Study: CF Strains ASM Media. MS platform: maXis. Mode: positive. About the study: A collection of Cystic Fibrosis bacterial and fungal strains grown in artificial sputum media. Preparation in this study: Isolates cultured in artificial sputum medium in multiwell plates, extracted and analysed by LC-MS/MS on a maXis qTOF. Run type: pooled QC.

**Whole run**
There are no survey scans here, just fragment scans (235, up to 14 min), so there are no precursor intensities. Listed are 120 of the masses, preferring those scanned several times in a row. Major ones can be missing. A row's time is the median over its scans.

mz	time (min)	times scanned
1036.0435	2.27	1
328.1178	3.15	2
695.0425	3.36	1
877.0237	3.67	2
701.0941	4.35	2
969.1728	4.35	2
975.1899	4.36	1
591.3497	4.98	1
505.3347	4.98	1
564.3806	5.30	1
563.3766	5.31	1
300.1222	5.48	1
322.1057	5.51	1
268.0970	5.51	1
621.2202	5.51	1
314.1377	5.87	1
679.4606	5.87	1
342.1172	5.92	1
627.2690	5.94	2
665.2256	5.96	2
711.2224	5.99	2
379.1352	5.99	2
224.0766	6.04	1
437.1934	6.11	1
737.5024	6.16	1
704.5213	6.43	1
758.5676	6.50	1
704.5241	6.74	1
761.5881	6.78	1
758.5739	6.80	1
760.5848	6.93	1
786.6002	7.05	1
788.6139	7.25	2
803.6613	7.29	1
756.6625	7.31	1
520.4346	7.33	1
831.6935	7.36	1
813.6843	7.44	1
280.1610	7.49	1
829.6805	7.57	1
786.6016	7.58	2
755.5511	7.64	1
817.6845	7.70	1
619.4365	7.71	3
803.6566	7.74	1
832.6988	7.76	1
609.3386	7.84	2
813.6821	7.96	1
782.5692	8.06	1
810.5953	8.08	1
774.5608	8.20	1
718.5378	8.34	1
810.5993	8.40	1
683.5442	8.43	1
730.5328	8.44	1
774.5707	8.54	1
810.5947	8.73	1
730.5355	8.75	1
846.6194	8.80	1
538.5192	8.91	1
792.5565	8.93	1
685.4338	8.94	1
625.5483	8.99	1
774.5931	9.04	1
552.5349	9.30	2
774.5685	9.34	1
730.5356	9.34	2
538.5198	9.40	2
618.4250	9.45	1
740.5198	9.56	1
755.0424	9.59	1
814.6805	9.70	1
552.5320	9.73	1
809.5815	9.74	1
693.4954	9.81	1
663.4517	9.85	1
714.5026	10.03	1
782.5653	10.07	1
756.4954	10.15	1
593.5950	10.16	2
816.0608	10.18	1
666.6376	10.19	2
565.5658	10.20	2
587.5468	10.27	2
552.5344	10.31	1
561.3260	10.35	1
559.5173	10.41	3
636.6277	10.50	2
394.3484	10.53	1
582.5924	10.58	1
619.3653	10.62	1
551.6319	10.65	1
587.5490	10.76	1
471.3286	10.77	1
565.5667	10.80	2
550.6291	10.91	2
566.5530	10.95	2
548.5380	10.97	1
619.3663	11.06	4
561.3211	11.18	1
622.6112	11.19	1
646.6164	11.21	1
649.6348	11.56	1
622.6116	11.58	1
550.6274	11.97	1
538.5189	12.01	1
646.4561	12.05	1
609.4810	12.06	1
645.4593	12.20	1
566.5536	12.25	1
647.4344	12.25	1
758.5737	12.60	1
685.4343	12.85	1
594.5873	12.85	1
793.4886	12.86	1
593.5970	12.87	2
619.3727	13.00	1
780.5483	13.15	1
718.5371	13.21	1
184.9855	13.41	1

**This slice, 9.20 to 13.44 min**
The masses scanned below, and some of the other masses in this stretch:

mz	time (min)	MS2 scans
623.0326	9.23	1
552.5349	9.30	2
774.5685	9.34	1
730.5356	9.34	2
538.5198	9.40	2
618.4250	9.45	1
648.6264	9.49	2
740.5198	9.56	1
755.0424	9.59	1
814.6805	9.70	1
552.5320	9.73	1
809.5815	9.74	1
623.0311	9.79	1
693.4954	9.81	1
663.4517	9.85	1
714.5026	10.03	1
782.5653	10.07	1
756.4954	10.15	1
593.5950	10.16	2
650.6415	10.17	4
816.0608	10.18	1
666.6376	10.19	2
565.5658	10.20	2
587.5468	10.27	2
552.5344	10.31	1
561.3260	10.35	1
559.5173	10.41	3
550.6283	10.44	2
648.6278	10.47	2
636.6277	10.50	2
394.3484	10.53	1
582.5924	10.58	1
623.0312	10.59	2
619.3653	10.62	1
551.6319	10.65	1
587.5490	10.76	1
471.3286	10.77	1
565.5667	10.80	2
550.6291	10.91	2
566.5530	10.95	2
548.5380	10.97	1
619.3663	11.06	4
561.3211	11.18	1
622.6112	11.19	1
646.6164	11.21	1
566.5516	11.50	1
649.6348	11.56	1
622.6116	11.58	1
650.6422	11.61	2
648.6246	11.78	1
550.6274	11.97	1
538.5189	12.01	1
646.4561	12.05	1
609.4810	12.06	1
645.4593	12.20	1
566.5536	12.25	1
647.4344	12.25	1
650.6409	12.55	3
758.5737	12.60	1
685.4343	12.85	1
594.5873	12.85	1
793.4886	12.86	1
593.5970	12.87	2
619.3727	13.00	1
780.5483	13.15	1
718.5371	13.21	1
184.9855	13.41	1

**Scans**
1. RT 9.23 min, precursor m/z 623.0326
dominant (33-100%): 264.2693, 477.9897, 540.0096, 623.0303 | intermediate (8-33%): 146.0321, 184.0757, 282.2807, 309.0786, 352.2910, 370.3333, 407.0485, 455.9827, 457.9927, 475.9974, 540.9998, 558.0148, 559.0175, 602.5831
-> Mass differences fit CH2O2 + H2O to 559.0175.

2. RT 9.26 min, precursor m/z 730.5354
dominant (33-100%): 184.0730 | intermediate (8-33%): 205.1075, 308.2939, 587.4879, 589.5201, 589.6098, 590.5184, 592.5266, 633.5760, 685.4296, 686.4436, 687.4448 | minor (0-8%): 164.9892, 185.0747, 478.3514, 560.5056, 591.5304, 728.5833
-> Tentative composition C40H77NO8P+. (p = 0.74). Likely class: Glycerophospholipids.
Peak assignments:
- 589.5201 = C38H69O4+
- 560.5056 = C36H66NO3+
- 478.3514 = C28H48NO5+
- 308.2939 = C20H38NO+
- 205.1075 = C9H17O5+
- 184.0730 = C5H15NO4P+

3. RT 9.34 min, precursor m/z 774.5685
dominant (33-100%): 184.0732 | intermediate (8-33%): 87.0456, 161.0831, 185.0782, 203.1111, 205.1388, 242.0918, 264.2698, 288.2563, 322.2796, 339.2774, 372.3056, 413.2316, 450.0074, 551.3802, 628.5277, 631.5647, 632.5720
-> Tentatively the lipid PC 34:2;O (C42H80NO9P, [M+H]+). (p = 0.57).
Peak assignments:
- 631.5647 = C41H75O4+
- 628.5277 = C40H70NO4+
- 184.0732 = C5H15NO4P+

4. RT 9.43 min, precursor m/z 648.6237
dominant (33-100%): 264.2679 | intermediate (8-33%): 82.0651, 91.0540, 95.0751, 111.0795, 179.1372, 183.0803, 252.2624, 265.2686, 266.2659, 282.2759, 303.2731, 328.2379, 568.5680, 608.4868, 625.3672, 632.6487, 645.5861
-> The ion is C42H82NO3+. A better scan would help confirm this.

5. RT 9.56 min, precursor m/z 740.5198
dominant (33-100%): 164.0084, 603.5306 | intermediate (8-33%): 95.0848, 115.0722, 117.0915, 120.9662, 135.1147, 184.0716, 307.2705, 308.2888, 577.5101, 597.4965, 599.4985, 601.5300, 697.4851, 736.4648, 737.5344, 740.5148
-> Tentative composition C39H76NNaO8P+. (p = 0.57). Likely class: Glycerophospholipids.
Peak assignments:
- 740.5148 = C39H76NNaO8P+ (precursor)
- 603.5306 = C37H72NaO4+
- 601.5300 = C36H74O4P+
- 599.4985 = C37H68NaO4+
- 164.0084 = C2H8NNaO4P+
- 117.0915 = C6H13O2+
- 95.0848 = C7H11+

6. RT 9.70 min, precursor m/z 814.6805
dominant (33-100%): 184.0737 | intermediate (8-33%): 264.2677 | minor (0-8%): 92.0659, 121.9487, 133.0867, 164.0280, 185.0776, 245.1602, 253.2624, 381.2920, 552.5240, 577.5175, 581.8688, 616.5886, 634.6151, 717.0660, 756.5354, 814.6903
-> Tentatively the lipid SM 41:3;O2 (C46H89N2O6P, [M+NH4]+). (p = 0.57).
Peak assignments:
- 253.2624 = C16H33N2+
- 184.0737 = C5H15NO4P+

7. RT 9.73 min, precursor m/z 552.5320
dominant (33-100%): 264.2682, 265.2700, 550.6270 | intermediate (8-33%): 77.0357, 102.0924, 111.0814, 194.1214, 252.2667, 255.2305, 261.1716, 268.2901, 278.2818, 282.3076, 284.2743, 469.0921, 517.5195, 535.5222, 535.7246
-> Likely formula C35H69NO3 ([M+H]+, ion C35H70NO3+). Some main peaks are unassigned, so the spectrum may be mixed.

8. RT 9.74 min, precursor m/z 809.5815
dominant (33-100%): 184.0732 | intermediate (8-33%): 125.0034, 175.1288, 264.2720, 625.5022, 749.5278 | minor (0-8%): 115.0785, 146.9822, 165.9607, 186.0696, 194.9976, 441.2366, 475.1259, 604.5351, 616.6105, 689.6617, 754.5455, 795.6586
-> Tentative composition C45H82N2O8P+.
Peak assignments:
- 749.5278 = C42H74N2O7P+ loss of C3H8O
- 184.0732 = C5H15NO4P+

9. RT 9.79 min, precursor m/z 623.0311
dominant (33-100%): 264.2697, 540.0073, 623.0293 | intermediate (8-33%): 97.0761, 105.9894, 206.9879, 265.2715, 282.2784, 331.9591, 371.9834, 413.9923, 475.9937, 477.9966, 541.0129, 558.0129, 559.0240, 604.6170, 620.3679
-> Fragments with one fitting formula: 97.0761 C5H9N2+.

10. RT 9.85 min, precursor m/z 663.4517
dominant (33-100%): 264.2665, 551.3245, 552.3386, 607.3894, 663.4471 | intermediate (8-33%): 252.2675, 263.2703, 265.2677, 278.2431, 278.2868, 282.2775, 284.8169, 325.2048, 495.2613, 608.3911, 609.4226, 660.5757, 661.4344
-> The ion is C42H64O4P+. A better scan would help confirm this. Some main peaks are unassigned, so the spectrum may be mixed.

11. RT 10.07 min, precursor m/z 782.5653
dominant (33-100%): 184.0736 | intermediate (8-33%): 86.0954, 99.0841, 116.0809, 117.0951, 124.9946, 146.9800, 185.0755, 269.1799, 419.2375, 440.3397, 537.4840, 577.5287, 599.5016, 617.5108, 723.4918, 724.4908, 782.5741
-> Tentative composition C42H82NNaO8P+. (p = 0.69). Likely class: Glycerophospholipids.
Peak assignments:
- 782.5741 = C42H82NNaO8P+ (precursor)
- 724.4908 = C38H72NNaO8P+ loss of C4H10
- 723.4918 = C39H73NaO8P+ loss of C3H9N
- 86.0954 = C5H12N+

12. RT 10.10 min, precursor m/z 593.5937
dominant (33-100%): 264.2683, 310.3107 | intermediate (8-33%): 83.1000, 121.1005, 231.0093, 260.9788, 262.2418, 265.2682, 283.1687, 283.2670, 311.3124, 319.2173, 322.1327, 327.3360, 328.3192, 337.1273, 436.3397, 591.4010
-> Tentative composition C38H77N2O2+. A better scan would help confirm this. Some main peaks are unassigned, so the spectrum may be mixed.

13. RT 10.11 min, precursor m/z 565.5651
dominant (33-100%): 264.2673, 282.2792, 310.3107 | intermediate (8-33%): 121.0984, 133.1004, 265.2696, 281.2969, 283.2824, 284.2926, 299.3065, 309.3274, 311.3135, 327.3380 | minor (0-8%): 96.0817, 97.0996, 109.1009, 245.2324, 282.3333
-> Tentatively N-[2-(hexadecanoylamino)ethyl]octadecanamide, CCCCCCCCCCCCCCCCCC(=O)NCCNC(=O)CCCCCCCCCCCCCCC or a related isomer (C36H72N2O2, [M+H]+). (p = 0.68).
Peak assignments:
- 327.3380 = C20H43N2O+
- 310.3107 = C20H40NO+
- 309.3274 = C20H41N2+
- 299.3065 = C18H39N2O+
- 284.2926 = C18H38NO+
- 282.2792 = C18H36NO+
- 281.2969 = C18H37N2+
- 133.1004 = C10H13+
- 121.0984 = C4H13N2O2+
- 109.1009 = C8H13+
- 96.0817 = C6H10N+

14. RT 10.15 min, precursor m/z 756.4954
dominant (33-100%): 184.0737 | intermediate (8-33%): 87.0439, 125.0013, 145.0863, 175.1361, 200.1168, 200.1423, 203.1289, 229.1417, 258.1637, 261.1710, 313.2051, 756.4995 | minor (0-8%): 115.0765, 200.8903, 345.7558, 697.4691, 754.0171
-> Tentative composition C39H76KNO8P+. This ion alone may not settle the call. (p = 0.58).
Peak assignments:
- 756.4995 = C39H76KNO8P+ (precursor)
- 261.1710 = C13H25O5+
- 229.1417 = C12H21O4+
- 203.1289 = C10H19O4+
- 200.1423 = C14H18N+
- 145.0863 = C7H13O3+
- 125.0013 = C4H6KO2+
- 115.0765 = C6H11O2+
- 87.0439 = C4H7O2+

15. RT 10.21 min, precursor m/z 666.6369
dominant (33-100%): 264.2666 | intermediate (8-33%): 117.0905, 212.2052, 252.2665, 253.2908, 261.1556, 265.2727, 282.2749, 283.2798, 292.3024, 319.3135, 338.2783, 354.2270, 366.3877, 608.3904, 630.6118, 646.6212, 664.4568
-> Probably Cer 42:1;O3, C42H83NO4, as [M+H]+. (p = 0.74).
Peak assignments:
- 292.3024 = C20H38N+
- 253.2908 = C18H37+
- 252.2665 = C17H34N+
- 117.0905 = C6H13O2+

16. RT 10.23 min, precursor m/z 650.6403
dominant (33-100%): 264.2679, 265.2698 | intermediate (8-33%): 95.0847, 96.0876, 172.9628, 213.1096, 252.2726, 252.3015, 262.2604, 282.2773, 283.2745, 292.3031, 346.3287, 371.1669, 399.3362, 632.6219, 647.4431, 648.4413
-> Tentatively the lipid Cer 42:1;O2 (C42H83NO3, [M+H]+). (p = 0.57).
Peak assignments:
- 346.3287 = C20H44NO3+
- 282.2773 = C18H36NO+
- 95.0847 = C7H11+

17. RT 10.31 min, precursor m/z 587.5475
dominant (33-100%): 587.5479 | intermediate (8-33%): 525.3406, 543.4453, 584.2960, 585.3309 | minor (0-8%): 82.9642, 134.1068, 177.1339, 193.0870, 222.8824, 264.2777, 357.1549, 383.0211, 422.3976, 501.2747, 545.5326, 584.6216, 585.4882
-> Comes out with scan 13, and the two masses fit one molecule, C36H72N2O2, as [M+H]+ there and [M+Na]+ here. The ion is then C36H72N2NaO2+.

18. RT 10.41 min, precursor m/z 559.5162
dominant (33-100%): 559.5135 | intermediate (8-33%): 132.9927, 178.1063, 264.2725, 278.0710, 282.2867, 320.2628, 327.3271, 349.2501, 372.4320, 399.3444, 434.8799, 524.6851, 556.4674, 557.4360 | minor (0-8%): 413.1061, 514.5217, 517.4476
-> Tentative composition C34H68N2NaO2+. This ion alone may not settle the call.

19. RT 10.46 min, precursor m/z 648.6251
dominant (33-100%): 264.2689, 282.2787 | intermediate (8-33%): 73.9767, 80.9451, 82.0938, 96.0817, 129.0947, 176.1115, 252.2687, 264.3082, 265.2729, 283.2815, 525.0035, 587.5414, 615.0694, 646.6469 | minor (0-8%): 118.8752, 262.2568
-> Probably Cer 42:2;O2, C42H81NO3, as [M+H]+. (p = 0.74).
Peak assignments:
- 282.2787 = C18H36NO+
- 252.2687 = C17H34N+
- 96.0817 = C6H10N+

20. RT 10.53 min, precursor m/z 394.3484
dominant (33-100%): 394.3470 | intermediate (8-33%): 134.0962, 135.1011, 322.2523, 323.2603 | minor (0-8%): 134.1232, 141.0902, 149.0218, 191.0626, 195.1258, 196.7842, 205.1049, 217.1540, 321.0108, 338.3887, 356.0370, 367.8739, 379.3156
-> The ion is C28H44N+. A better scan would help confirm this.

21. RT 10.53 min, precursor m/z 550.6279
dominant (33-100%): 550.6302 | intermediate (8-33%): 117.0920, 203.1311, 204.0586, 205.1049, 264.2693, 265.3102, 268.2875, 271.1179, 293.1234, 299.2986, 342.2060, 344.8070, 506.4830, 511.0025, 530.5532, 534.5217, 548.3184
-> Tentative composition C38H80N+.

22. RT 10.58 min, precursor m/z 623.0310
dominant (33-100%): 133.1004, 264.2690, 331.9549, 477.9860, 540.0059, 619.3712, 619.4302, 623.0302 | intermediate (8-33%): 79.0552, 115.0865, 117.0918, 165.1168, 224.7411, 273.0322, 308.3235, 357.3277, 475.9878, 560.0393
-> Fragments with one fitting formula: 115.0865 C5H11N2O+, 79.0552 C6H7+.

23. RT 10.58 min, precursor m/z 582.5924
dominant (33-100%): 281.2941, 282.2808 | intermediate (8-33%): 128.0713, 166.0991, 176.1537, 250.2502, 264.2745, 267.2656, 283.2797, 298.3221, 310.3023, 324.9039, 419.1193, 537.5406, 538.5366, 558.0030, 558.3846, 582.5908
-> Tentative composition C36H76N3O2+. This ion alone may not settle the call.

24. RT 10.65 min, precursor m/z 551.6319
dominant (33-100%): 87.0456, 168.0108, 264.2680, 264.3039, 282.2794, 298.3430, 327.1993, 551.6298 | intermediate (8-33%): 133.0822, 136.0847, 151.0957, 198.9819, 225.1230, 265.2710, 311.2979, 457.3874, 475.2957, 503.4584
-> Tentative composition C38H80N+. What was isolated is the M+1 isotope of that ion.

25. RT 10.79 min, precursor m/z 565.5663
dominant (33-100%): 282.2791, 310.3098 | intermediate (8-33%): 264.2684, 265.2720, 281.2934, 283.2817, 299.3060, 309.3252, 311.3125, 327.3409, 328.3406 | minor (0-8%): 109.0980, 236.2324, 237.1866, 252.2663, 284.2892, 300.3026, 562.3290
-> Tentatively N-[2-(hexadecanoylamino)ethyl]octadecanamide, CCCCCCCCCCCCCCCCCC(=O)NCCNC(=O)CCCCCCCCCCCCCCC or a related isomer (C36H72N2O2, [M+H]+). (p = 0.69).
Peak assignments:
- 310.3098 = C20H40NO+
- 309.3252 = C20H41N2+
- 299.3060 = C18H39N2O+
- 282.2791 = C18H36NO+
- 281.2934 = C18H37N2+
- 237.1866 = C15H25O2+

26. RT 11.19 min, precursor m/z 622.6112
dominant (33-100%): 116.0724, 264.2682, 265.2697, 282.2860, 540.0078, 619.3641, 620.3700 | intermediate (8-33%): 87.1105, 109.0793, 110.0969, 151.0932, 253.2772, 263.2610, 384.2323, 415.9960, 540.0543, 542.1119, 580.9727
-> Tentative composition C40H80NO3+. Some main peaks are unassigned, so the spectrum may be mixed.

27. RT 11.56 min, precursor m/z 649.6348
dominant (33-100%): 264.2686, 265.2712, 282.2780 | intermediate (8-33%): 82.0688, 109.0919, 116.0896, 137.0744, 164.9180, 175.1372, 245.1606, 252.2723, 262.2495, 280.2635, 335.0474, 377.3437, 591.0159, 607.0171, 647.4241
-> Tentative composition C42H82NO3+. What was isolated is the M+1 isotope of that ion.

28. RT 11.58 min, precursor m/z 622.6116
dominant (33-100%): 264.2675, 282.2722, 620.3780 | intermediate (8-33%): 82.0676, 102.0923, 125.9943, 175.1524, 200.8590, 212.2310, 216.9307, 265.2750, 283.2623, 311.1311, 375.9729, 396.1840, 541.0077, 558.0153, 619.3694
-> Tentative composition C40H80NO3+. Some main peaks are unassigned, so the spectrum may be mixed.

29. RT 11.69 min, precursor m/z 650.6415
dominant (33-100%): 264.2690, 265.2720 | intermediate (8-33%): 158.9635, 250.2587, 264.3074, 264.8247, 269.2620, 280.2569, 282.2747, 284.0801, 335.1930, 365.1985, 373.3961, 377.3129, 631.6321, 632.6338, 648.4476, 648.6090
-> Likely formula C42H83NO3 ([M+H]+, ion C42H84NO3+). Some main peaks are unassigned, so the spectrum may be mixed.

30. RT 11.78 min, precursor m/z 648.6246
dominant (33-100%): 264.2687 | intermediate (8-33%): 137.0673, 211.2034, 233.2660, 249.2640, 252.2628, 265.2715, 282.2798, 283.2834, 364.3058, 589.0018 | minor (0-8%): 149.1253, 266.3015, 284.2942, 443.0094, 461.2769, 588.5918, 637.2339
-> Probably Cer 42:2;O2, C42H81NO3, as [M+H]+. (p = 0.74).
Peak assignments:
- 284.2942 = C18H38NO+
- 282.2798 = C18H36NO+

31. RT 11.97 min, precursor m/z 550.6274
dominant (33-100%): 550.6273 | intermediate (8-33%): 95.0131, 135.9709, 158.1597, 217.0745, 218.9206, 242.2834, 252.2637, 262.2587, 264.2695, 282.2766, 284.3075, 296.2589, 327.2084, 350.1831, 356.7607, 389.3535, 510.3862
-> Tentative composition C38H80N+. Some main peaks are unassigned, so the spectrum may be mixed.

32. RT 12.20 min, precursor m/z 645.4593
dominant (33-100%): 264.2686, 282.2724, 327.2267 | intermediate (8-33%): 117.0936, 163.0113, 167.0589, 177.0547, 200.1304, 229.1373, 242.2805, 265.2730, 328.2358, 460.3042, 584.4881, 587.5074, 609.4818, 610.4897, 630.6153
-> Mass differences fit HCl to 609.4818.

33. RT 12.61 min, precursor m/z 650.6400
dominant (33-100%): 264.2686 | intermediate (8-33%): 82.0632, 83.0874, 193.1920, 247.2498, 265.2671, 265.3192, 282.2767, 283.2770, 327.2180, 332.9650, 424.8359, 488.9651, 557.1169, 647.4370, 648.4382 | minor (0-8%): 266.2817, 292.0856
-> Probably Cer 42:1;O2, C42H83NO3, as [M+H]+.

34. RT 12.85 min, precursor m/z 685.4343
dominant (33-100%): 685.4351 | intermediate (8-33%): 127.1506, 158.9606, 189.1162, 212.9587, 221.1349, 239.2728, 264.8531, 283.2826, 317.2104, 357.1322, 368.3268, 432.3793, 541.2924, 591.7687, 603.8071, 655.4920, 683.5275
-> The ion is C42H63NaO4P+. This ion alone may not settle the call.

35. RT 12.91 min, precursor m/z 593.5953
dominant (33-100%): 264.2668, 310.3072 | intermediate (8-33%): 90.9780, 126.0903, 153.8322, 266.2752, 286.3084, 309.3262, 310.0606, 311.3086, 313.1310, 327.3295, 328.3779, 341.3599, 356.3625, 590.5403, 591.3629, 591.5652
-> Tentative composition C38H77N2O2+. A better scan would help confirm this. Some main peaks are unassigned, so the spectrum may be mixed.

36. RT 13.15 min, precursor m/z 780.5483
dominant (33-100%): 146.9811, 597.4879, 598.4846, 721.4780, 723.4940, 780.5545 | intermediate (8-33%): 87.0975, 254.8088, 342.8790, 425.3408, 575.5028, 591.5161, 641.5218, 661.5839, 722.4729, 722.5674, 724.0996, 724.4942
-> Probably PC 34:2, C42H80NO8P, as [M+Na]+. (p = 0.77).
Peak assignments:
- 780.5545 = C42H80NNaO8P+ (precursor)
- 724.4942 = C38H72NNaO8P+ loss of C4H8
- 723.4940 = C39H73NaO8P+ loss of C3H7N
- 722.4729 = C38H70NNaO8P+ loss of C4H10
- 721.4780 = C39H71NaO8P+ loss of C3H9N
- 146.9811 = C2H5NaO4P+

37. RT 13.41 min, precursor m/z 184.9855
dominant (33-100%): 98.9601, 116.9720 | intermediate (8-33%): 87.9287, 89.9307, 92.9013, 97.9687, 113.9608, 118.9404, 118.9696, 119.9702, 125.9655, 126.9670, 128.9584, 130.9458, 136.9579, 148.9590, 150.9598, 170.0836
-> Reads as inorganic or metal-containing ion. A better scan would help confirm this. (p = 0.78)

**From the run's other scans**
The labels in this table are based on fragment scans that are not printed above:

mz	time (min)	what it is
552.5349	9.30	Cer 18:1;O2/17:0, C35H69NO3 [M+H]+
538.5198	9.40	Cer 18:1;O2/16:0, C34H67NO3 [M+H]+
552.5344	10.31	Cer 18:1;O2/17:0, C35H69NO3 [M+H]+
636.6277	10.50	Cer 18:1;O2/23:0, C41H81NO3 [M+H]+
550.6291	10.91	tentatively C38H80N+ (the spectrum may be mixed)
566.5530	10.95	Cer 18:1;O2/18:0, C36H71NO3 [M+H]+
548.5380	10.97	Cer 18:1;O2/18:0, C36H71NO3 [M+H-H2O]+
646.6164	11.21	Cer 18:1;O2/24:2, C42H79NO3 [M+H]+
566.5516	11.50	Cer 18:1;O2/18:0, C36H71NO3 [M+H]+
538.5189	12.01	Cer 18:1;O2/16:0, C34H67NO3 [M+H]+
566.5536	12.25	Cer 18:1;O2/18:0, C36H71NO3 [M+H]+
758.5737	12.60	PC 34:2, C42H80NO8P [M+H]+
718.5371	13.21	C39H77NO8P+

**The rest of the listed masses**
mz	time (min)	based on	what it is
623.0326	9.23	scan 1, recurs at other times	unknown (perhaps background, or a peak's tail)
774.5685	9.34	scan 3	tentatively PC 34:2;O, C42H80NO9P [M+H]+
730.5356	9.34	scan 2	tentatively C40H77NO8P+
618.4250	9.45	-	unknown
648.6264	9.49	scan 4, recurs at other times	probably C42H82NO3+ (perhaps background, or a peak's tail)
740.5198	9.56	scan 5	tentatively C39H76NNaO8P+
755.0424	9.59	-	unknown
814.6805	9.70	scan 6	tentatively SM 41:3;O2, C46H89N2O6P [M+NH4]+
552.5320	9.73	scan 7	probably C35H69NO3 [M+H]+ (the spectrum may be mixed)
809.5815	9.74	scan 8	tentatively C45H82N2O8P+
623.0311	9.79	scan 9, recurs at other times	unknown (perhaps background, or a peak's tail)
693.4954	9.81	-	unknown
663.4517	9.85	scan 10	probably C42H64O4P+ (the spectrum may be mixed)
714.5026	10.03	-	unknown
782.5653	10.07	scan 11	tentatively C42H82NNaO8P+
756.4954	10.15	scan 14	tentatively C39H76KNO8P+
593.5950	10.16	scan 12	tentatively C38H77N2O2+ (the spectrum may be mixed)
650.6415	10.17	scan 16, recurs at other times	tentatively Cer 42:1;O2, C42H83NO3 [M+H]+ (perhaps background, or a peak's tail)
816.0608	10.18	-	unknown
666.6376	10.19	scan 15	likely Cer 42:1;O3, C42H83NO4 [M+H]+
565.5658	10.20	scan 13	tentatively N-[2-(hexadecanoylamino)ethyl]octadecanamide or an isomer, C36H72N2O2 [M+H]+, usually a lab contaminant
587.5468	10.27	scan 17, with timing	probably [M+Na]+ of the molecule that gives 565.5658 (tentatively N-[2-(hexadecanoylamino)ethyl]octadecanamide or an isomer), usually a lab contaminant
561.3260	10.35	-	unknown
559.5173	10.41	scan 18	tentatively C34H68N2NaO2+
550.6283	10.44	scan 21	tentatively C38H80N+
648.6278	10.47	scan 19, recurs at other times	likely Cer 42:2;O2, C42H81NO3 [M+H]+ (perhaps background, or a peak's tail)
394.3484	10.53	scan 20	probably C28H44N+
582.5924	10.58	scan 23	tentatively C36H76N3O2+
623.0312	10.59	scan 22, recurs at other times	unknown (perhaps background, or a peak's tail)
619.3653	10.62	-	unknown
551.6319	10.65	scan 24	perhaps an isotope peak of C38H80N+
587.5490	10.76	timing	probably [M+Na]+ of the molecule that gives 565.5667 (tentatively N-[2-(hexadecanoylamino)ethyl]octadecanamide or an isomer), usually a lab contaminant
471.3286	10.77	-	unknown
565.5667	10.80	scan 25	tentatively N-[2-(hexadecanoylamino)ethyl]octadecanamide or an isomer, C36H72N2O2 [M+H]+, usually a lab contaminant
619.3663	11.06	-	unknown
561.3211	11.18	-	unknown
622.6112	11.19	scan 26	tentatively C40H80NO3+ (the spectrum may be mixed)
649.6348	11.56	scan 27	perhaps an isotope peak of C42H82NO3+
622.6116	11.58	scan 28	tentatively C40H80NO3+ (the spectrum may be mixed)
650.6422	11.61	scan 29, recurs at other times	probably C42H83NO3 [M+H]+ (the spectrum may be mixed) (perhaps background, or a peak's tail)
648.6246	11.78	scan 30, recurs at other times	likely Cer 42:2;O2, C42H81NO3 [M+H]+ (perhaps background, or a peak's tail)
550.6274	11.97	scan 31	tentatively C38H80N+ (the spectrum may be mixed)
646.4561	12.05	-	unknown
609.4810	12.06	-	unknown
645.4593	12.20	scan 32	unknown
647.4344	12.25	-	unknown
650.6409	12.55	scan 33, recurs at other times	likely Cer 42:1;O2, C42H83NO3 [M+H]+ (perhaps background, or a peak's tail)
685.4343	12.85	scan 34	probably C42H63NaO4P+
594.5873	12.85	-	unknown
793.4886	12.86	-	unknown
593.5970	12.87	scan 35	tentatively C38H77N2O2+ (the spectrum may be mixed)
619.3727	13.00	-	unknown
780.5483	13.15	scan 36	likely PC 34:2, C42H80NO8P [M+Na]+
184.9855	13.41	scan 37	probably an inorganic or metal-containing ion

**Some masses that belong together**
- At 10.20 min, 2 masses probably come from one molecule, tentatively N-[2-(hexadecanoylamino)ethyl]octadecanamide or an isomer (C36H72N2O2), usually a lab contaminant: 565.5658 [M+H]+ and 587.5468 [M+Na]+.
- At 10.80 min, 2 masses probably come from one molecule, tentatively N-[2-(hexadecanoylamino)ethyl]octadecanamide or an isomer (C36H72N2O2), usually a lab contaminant: 565.5667 [M+H]+ and 587.5490 [M+Na]+.